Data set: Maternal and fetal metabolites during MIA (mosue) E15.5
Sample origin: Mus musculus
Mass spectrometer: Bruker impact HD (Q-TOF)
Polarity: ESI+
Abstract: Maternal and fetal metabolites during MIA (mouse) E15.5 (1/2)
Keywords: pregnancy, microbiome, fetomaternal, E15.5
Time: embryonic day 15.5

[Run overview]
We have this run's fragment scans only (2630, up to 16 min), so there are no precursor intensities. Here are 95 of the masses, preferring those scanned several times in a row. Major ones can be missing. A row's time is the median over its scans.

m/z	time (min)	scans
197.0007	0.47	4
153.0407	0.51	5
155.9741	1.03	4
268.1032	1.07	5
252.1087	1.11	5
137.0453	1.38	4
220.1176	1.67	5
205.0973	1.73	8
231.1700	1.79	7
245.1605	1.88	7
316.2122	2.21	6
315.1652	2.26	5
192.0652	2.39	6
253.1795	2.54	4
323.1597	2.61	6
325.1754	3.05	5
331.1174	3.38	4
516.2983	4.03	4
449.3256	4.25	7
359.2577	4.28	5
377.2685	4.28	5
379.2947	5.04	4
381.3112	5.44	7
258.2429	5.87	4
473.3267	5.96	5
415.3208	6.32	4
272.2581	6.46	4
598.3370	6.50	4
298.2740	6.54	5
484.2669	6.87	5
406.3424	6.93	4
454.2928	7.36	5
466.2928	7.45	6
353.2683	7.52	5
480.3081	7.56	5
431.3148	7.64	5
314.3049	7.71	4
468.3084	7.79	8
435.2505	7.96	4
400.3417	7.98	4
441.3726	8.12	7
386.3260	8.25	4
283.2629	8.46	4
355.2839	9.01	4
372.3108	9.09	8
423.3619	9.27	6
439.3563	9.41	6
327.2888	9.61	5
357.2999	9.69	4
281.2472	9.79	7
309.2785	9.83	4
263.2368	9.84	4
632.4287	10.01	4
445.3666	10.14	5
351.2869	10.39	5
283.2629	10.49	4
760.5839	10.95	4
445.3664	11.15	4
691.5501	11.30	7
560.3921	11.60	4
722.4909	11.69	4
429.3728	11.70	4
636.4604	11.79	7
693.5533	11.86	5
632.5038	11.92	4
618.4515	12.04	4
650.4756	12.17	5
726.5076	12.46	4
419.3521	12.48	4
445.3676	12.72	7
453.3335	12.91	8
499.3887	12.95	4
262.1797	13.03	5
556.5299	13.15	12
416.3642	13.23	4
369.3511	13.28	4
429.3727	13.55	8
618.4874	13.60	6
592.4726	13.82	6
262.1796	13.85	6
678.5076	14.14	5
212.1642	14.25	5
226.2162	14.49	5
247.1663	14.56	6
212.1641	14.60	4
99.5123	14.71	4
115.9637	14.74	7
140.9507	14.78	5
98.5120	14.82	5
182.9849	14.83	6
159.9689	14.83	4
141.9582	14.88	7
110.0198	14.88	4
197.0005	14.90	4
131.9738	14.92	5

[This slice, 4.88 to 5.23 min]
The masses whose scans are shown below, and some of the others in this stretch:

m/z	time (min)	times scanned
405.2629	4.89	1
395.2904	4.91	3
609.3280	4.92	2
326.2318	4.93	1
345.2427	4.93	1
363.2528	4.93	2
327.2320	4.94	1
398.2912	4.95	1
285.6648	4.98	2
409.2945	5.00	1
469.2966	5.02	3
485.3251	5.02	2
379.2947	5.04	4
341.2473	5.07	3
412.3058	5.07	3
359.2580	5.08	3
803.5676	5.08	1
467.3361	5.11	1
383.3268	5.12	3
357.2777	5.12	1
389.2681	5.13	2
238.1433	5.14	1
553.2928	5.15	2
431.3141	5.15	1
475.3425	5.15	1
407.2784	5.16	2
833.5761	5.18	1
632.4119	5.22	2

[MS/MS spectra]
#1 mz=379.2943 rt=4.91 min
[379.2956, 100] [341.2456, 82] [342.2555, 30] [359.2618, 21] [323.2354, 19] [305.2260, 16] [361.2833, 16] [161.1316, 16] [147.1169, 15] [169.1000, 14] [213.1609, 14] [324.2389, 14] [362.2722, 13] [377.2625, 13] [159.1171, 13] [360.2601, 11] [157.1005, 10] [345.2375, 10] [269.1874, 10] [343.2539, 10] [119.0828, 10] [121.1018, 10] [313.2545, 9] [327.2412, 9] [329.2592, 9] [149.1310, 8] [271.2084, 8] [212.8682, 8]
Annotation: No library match. No confident formula. Precursor loses H2O to 361.2833. Low-mass fragments fit 161.1316 C12H17+, 159.1171 C12H15+, 157.1005 C12H13+, 147.1169 C11H15+.

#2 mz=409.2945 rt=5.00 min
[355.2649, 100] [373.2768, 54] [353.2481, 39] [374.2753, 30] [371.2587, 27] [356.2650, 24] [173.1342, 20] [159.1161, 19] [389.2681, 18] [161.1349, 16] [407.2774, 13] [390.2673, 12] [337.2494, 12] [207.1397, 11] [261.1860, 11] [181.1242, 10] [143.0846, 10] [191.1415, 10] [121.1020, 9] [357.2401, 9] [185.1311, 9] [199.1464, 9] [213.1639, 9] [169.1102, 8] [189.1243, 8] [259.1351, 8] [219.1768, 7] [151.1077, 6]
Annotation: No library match. No confident formula. Low-mass fragments fit 159.1161 C12H15+, 151.1077 C5H15N2O3+.

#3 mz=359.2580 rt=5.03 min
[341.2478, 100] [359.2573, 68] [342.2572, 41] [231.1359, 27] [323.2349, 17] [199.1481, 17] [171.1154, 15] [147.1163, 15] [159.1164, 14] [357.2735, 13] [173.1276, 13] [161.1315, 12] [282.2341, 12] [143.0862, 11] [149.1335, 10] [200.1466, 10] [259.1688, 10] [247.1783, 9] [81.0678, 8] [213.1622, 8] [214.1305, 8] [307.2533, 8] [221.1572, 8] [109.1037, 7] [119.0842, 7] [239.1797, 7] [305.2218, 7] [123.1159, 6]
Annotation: Composition C23H35O3+; not identified further. Likely class: Steroids and steroid derivatives.
Assigned peaks: 123.1159 = C9H15+; 143.0862 = C11H11+; 147.1163 = C11H15+; 159.1164 = C12H15+; 161.1315 = C12H17+; 199.1481 = C15H19+; 239.1797 = C18H23+; 259.1688 = C17H23O2+; 282.2341 = C21H30+•; 341.2478 = C23H33O2+ (loss of H2O); 359.2573 = precursor

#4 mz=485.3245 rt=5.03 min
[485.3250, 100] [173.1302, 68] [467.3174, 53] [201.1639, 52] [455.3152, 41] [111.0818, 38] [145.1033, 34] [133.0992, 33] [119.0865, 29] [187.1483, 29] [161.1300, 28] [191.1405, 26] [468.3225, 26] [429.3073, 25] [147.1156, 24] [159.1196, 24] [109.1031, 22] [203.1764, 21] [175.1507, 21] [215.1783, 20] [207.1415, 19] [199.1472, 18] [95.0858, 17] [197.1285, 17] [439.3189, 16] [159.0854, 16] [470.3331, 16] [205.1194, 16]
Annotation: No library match. No confident formula. Precursor loses CH2O2 to 439.3189. Low-mass fragments fit 95.0858 C7H11+.

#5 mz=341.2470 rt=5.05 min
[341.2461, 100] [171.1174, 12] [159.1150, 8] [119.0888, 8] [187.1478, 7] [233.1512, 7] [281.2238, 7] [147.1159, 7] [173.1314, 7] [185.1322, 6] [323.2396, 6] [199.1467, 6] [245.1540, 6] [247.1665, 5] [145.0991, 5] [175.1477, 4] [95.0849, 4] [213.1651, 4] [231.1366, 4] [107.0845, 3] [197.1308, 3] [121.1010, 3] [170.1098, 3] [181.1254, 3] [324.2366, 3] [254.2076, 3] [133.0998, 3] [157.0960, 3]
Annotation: Best ion formula, uncertain: C23H33O2+. This scan alone may not settle the call.

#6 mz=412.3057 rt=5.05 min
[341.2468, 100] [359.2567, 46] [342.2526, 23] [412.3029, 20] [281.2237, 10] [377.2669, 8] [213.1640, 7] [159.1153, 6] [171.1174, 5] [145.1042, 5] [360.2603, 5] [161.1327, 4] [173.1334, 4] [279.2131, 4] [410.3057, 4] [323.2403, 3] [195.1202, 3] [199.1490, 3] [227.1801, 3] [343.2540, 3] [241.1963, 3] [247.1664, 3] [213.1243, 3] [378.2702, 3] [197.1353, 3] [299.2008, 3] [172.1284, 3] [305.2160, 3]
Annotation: Tentatively Norcholic acid, CC(CC(=O)O)C1CCC2C3C(O)CC4CC(O)CCC4(C)C3CC(O)C12C (C23H38O5, [M+NH4]+). Likely class: Steroids and steroid derivatives. This scan alone may not settle the call.
Assigned peaks: 161.1327 = C12H17+; 171.1174 = C13H15+; 213.1640 = C16H21+; 341.2468 = C23H33O2+; 359.2567 = C23H35O3+ (loss of 2 H2O + NH3); 377.2669 = C23H37O4+ (loss of H2O + NH3); 412.3029 = precursor
Candidates for C23H38O5 [M+NH4]+, with the chance of each: Norcholic acid, CC(CC(=O)O)C1CCC2C3C(O)CC4CC(O)CCC4(C)C3CC(O)C12C 58%; Noravicholic acid, CC(CC(=O)O)C1C(O)CC2C3C(O)CC4CC(O)CCC4(C)C3CCC21C 8%; CC(CCC(=O)O)C1CCC2C1C(O)CC1C2C(O)CC2CC(O)CCC21C 4%; CC12CCC(O)CC1CC(O)C1C2CC(O)C2(C)C(CCCC(=O)O)CCC12 3%; CC(CCC(=O)O)C1CCC2C3C(O)CC4CC(O)CCC4C3CC(O)C12C 3%; none of these 24%

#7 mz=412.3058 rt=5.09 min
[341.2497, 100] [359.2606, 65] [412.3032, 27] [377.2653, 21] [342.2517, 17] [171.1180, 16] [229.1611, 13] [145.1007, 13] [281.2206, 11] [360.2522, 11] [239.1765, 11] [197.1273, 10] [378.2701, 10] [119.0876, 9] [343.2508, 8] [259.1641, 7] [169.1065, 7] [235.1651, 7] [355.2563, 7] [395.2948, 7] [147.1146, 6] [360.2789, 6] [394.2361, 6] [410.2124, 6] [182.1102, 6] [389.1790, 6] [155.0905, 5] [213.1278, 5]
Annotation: Composition C23H42NO5+; not identified further.

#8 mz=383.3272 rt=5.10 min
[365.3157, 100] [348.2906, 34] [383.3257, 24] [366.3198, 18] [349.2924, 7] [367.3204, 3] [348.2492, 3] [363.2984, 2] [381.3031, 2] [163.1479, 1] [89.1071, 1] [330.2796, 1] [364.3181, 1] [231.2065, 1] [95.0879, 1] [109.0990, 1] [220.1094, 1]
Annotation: C22H43N2O3+; most likely C22H42N2O3 as [M+H]+. No structure assigned.
Assigned peaks: 365.3157 = C22H41N2O2+ (loss of H2O); 383.3257 = precursor

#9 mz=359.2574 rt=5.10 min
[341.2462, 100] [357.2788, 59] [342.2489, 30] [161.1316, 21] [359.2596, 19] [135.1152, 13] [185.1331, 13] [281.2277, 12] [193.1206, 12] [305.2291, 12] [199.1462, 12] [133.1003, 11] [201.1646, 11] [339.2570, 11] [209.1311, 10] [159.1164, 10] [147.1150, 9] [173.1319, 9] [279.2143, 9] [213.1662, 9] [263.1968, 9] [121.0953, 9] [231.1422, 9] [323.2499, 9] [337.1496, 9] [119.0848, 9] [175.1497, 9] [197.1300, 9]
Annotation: Elutes with scan 6, and the two masses fit one molecule, C23H38O5, as [M+NH4]+ there and [M+H-2H2O]+ here. The ion is then C23H35O3+.

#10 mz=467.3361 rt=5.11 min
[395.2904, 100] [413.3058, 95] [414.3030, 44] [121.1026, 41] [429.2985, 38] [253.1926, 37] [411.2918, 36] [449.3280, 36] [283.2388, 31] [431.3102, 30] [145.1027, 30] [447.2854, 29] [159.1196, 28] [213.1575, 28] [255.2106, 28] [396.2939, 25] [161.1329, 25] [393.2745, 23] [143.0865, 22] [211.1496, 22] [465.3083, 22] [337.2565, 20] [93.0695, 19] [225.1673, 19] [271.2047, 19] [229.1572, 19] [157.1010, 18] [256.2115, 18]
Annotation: Composition C27H47O6+; not identified further. Much of the strong signal is not assigned to this ion.

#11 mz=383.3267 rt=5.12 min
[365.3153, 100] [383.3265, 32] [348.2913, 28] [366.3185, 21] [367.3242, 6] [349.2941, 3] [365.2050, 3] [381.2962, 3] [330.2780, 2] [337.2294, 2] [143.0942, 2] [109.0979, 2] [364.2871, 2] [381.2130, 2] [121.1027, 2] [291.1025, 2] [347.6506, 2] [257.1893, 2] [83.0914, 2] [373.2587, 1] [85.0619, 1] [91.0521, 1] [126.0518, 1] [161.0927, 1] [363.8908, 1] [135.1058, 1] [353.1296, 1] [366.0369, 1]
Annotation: Best ion formula, uncertain: C22H43N2O3+. This scan alone may not settle the call.
Assigned peaks: 365.3153 = C22H41N2O2+ (loss of H2O); 383.3265 = precursor

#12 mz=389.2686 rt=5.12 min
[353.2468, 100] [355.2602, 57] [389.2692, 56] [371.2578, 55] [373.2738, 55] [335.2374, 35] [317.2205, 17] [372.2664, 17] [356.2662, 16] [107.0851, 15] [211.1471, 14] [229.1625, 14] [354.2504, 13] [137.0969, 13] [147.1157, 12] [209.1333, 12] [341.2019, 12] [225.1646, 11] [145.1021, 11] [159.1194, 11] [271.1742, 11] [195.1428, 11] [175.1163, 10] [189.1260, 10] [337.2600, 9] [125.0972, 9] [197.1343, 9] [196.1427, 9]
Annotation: Best ion formula, uncertain: C24H37O4+. This scan alone may not settle the call.
Assigned peaks: 107.0851 = C8H11+; 137.0969 = C9H13O+; 147.1157 = C11H15+; 211.1471 = C16H19+; 335.2374 = C24H31O+ (loss of 3 H2O); 353.2468 = C24H33O2+ (loss of 2 H2O); 371.2578 = C24H35O3+ (loss of H2O); 372.2664 = C24H36O3+•; 389.2692 = precursor
Candidates for C24H36O4 [M+H]+, with the chance of each: 3,12-Diketocholanic acid, CC(CCC(=O)O)C1CCC2C3CCC4CC(=O)CCC4(C)C3CC(=O)C12C 17%; none of these 83%

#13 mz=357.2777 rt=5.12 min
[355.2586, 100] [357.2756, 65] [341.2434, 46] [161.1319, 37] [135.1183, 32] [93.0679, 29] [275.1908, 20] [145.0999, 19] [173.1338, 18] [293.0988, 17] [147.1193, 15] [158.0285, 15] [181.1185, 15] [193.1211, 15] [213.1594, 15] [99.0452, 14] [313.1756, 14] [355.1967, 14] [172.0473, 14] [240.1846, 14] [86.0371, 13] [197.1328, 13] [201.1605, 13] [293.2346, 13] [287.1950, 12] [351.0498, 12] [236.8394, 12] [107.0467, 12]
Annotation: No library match. No confident formula. Low-mass fragments fit 161.1319 C12H17+.

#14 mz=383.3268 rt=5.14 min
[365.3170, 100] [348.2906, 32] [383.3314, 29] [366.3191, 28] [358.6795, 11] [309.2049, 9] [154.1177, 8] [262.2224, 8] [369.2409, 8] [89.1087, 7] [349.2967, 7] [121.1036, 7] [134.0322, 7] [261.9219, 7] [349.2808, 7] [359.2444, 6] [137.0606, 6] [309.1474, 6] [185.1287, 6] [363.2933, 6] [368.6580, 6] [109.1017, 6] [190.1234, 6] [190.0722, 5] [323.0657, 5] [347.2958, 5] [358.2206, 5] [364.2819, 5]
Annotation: Best ion formula, uncertain: C22H43N2O3+.
Assigned peaks: 109.1017 = C8H13+; 185.1287 = C9H17N2O2+; 365.3170 = C22H41N2O2+ (loss of H2O)

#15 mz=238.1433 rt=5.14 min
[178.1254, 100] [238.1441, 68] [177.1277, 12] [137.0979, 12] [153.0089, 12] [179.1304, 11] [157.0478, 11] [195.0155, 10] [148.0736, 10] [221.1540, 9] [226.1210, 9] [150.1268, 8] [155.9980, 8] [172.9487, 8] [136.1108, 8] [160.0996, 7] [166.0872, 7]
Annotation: Best ion formula, uncertain: C13H20NO3+. The call may need more than this one scan. Much of the strong signal is not assigned to this ion.

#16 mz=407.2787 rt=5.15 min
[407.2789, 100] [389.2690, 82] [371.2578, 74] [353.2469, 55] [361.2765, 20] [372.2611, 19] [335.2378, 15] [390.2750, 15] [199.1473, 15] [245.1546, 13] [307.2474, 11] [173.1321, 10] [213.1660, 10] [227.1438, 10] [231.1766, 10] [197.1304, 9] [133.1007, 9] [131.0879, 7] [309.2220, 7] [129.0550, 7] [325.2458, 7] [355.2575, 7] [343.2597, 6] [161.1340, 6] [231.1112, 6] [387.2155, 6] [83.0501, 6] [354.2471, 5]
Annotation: [M+H]+ of C24H38O5; probably 3-alpha-7-beta-12-keto, CC(CCC(=O)O)C1CCC2C3C(O)CC4CC(O)CCC4(C)C3CC(=O)C12C or a near isomer. Likely class: Steroids and steroid derivatives.
Assigned peaks: 129.0550 = C6H9O3+; 133.1007 = C10H13+; 173.1321 = C13H17+; 199.1473 = C15H19+; 307.2474 = C16H35O5+; 353.2469 = C24H33O2+ (loss of 3 H2O); 371.2578 = C24H35O3+ (loss of 2 H2O); 389.2690 = C24H37O4+ (loss of H2O); 407.2789 = precursor
Candidates for C24H38O5 [M+H]+, with the chance of each: 3-alpha-7-beta-12-keto, CC(CCC(=O)O)C1CCC2C3C(O)CC4CC(O)CCC4(C)C3CC(=O)C12C 24%; CC(CCC(=O)O)C1CCC2C3C(=O)CC4CC(O)CCC4(C)C3C(O)CC12C 9%; 3alpha,12beta-Dihydroxy-11-oxo-5beta-cholan-24-oic Acid, CC(CCC(=O)O)C1CCC2C3CCC4CC(O)CCC4(C)C3C(=O)C(O)C12C 8%; CC(CCC(=O)O)C1CC(=O)C2C3CCC4CC(O)CCC4(C)C3CC(O)C12C 3%; none of these 56%

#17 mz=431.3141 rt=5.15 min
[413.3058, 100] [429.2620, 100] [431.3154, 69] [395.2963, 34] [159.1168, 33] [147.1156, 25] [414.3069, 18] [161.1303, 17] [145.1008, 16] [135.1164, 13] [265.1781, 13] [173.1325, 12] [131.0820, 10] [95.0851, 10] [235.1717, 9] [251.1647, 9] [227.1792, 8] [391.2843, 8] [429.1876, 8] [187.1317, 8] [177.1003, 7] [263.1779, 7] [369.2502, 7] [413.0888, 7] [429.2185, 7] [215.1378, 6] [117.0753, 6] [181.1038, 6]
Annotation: Best ion formula, uncertain: C27H43O4+.
Assigned peaks: 95.0851 = C7H11+; 135.1164 = C10H15+; 145.1008 = C11H13+; 147.1156 = C11H15+; 159.1168 = C12H15+; 173.1325 = C13H17+; 187.1317 = C10H19O3+; 227.1792 = C17H23+; 251.1647 = C15H23O3+; 391.2843 = C24H39O4+ (loss of C3H4); 413.3058 = C27H41O3+ (loss of H2O); 431.3154 = precursor

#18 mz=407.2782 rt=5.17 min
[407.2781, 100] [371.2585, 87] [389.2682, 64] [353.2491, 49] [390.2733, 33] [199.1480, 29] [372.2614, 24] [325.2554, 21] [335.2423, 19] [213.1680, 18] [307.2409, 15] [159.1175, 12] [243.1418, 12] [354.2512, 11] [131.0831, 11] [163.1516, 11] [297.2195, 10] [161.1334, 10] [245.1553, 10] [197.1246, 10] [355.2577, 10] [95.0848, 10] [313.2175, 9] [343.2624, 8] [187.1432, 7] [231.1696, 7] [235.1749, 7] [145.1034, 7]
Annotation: Best ion formula, uncertain: C24H39O5+. This ion alone may not settle the call.

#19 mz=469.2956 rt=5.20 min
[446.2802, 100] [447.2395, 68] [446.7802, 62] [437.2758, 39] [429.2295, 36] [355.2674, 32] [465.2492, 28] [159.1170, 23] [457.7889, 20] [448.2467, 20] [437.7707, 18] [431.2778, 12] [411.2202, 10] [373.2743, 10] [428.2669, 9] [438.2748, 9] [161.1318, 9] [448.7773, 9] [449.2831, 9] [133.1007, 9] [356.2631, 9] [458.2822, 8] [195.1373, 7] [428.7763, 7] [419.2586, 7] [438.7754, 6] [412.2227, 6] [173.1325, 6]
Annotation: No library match. No confident formula. Low-mass fragments fit 173.1325 C13H17+, 161.1318 C12H17+, 159.1170 C12H15+, 133.1007 C10H13+.

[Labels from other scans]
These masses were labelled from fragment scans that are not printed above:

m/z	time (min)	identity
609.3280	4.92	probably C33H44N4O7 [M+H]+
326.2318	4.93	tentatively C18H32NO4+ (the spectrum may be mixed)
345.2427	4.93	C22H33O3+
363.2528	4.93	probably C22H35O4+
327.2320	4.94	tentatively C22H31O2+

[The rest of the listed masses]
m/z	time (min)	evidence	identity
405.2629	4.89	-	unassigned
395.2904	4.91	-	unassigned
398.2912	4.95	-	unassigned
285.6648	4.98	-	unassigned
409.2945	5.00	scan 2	unassigned
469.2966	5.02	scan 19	unassigned
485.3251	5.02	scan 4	unassigned
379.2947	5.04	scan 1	unassigned
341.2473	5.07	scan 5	tentatively C23H33O2+
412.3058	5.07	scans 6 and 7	tentatively Norcholic acid, C23H38O5 [M+NH4]+
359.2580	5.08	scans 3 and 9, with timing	probably [M+H-2H2O]+ of the molecule that gives 412.3058 (tentatively Norcholic acid)
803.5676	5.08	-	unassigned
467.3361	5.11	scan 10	probably C27H47O6+ (the spectrum may be mixed)
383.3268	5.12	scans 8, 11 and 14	probably C22H42N2O3 [M+H]+
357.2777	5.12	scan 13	unassigned
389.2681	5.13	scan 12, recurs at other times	tentatively C24H37O4+ (perhaps background, or a peak's tail)
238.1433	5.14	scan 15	tentatively C13H20NO3+ (the spectrum may be mixed)
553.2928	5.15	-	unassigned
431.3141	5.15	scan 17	tentatively C27H43O4+
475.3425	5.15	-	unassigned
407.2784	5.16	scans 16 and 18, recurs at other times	likely 3-alpha-7-beta-12-keto or an isomer, C24H38O5 [M+H]+ (perhaps background, or a peak's tail)
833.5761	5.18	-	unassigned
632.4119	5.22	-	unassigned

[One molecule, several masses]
- At 5.07 min, 2 masses probably come from one molecule, tentatively Norcholic acid (C23H38O5): 412.3058 [M+NH4]+ and 359.2580 [M+H-2H2O]+.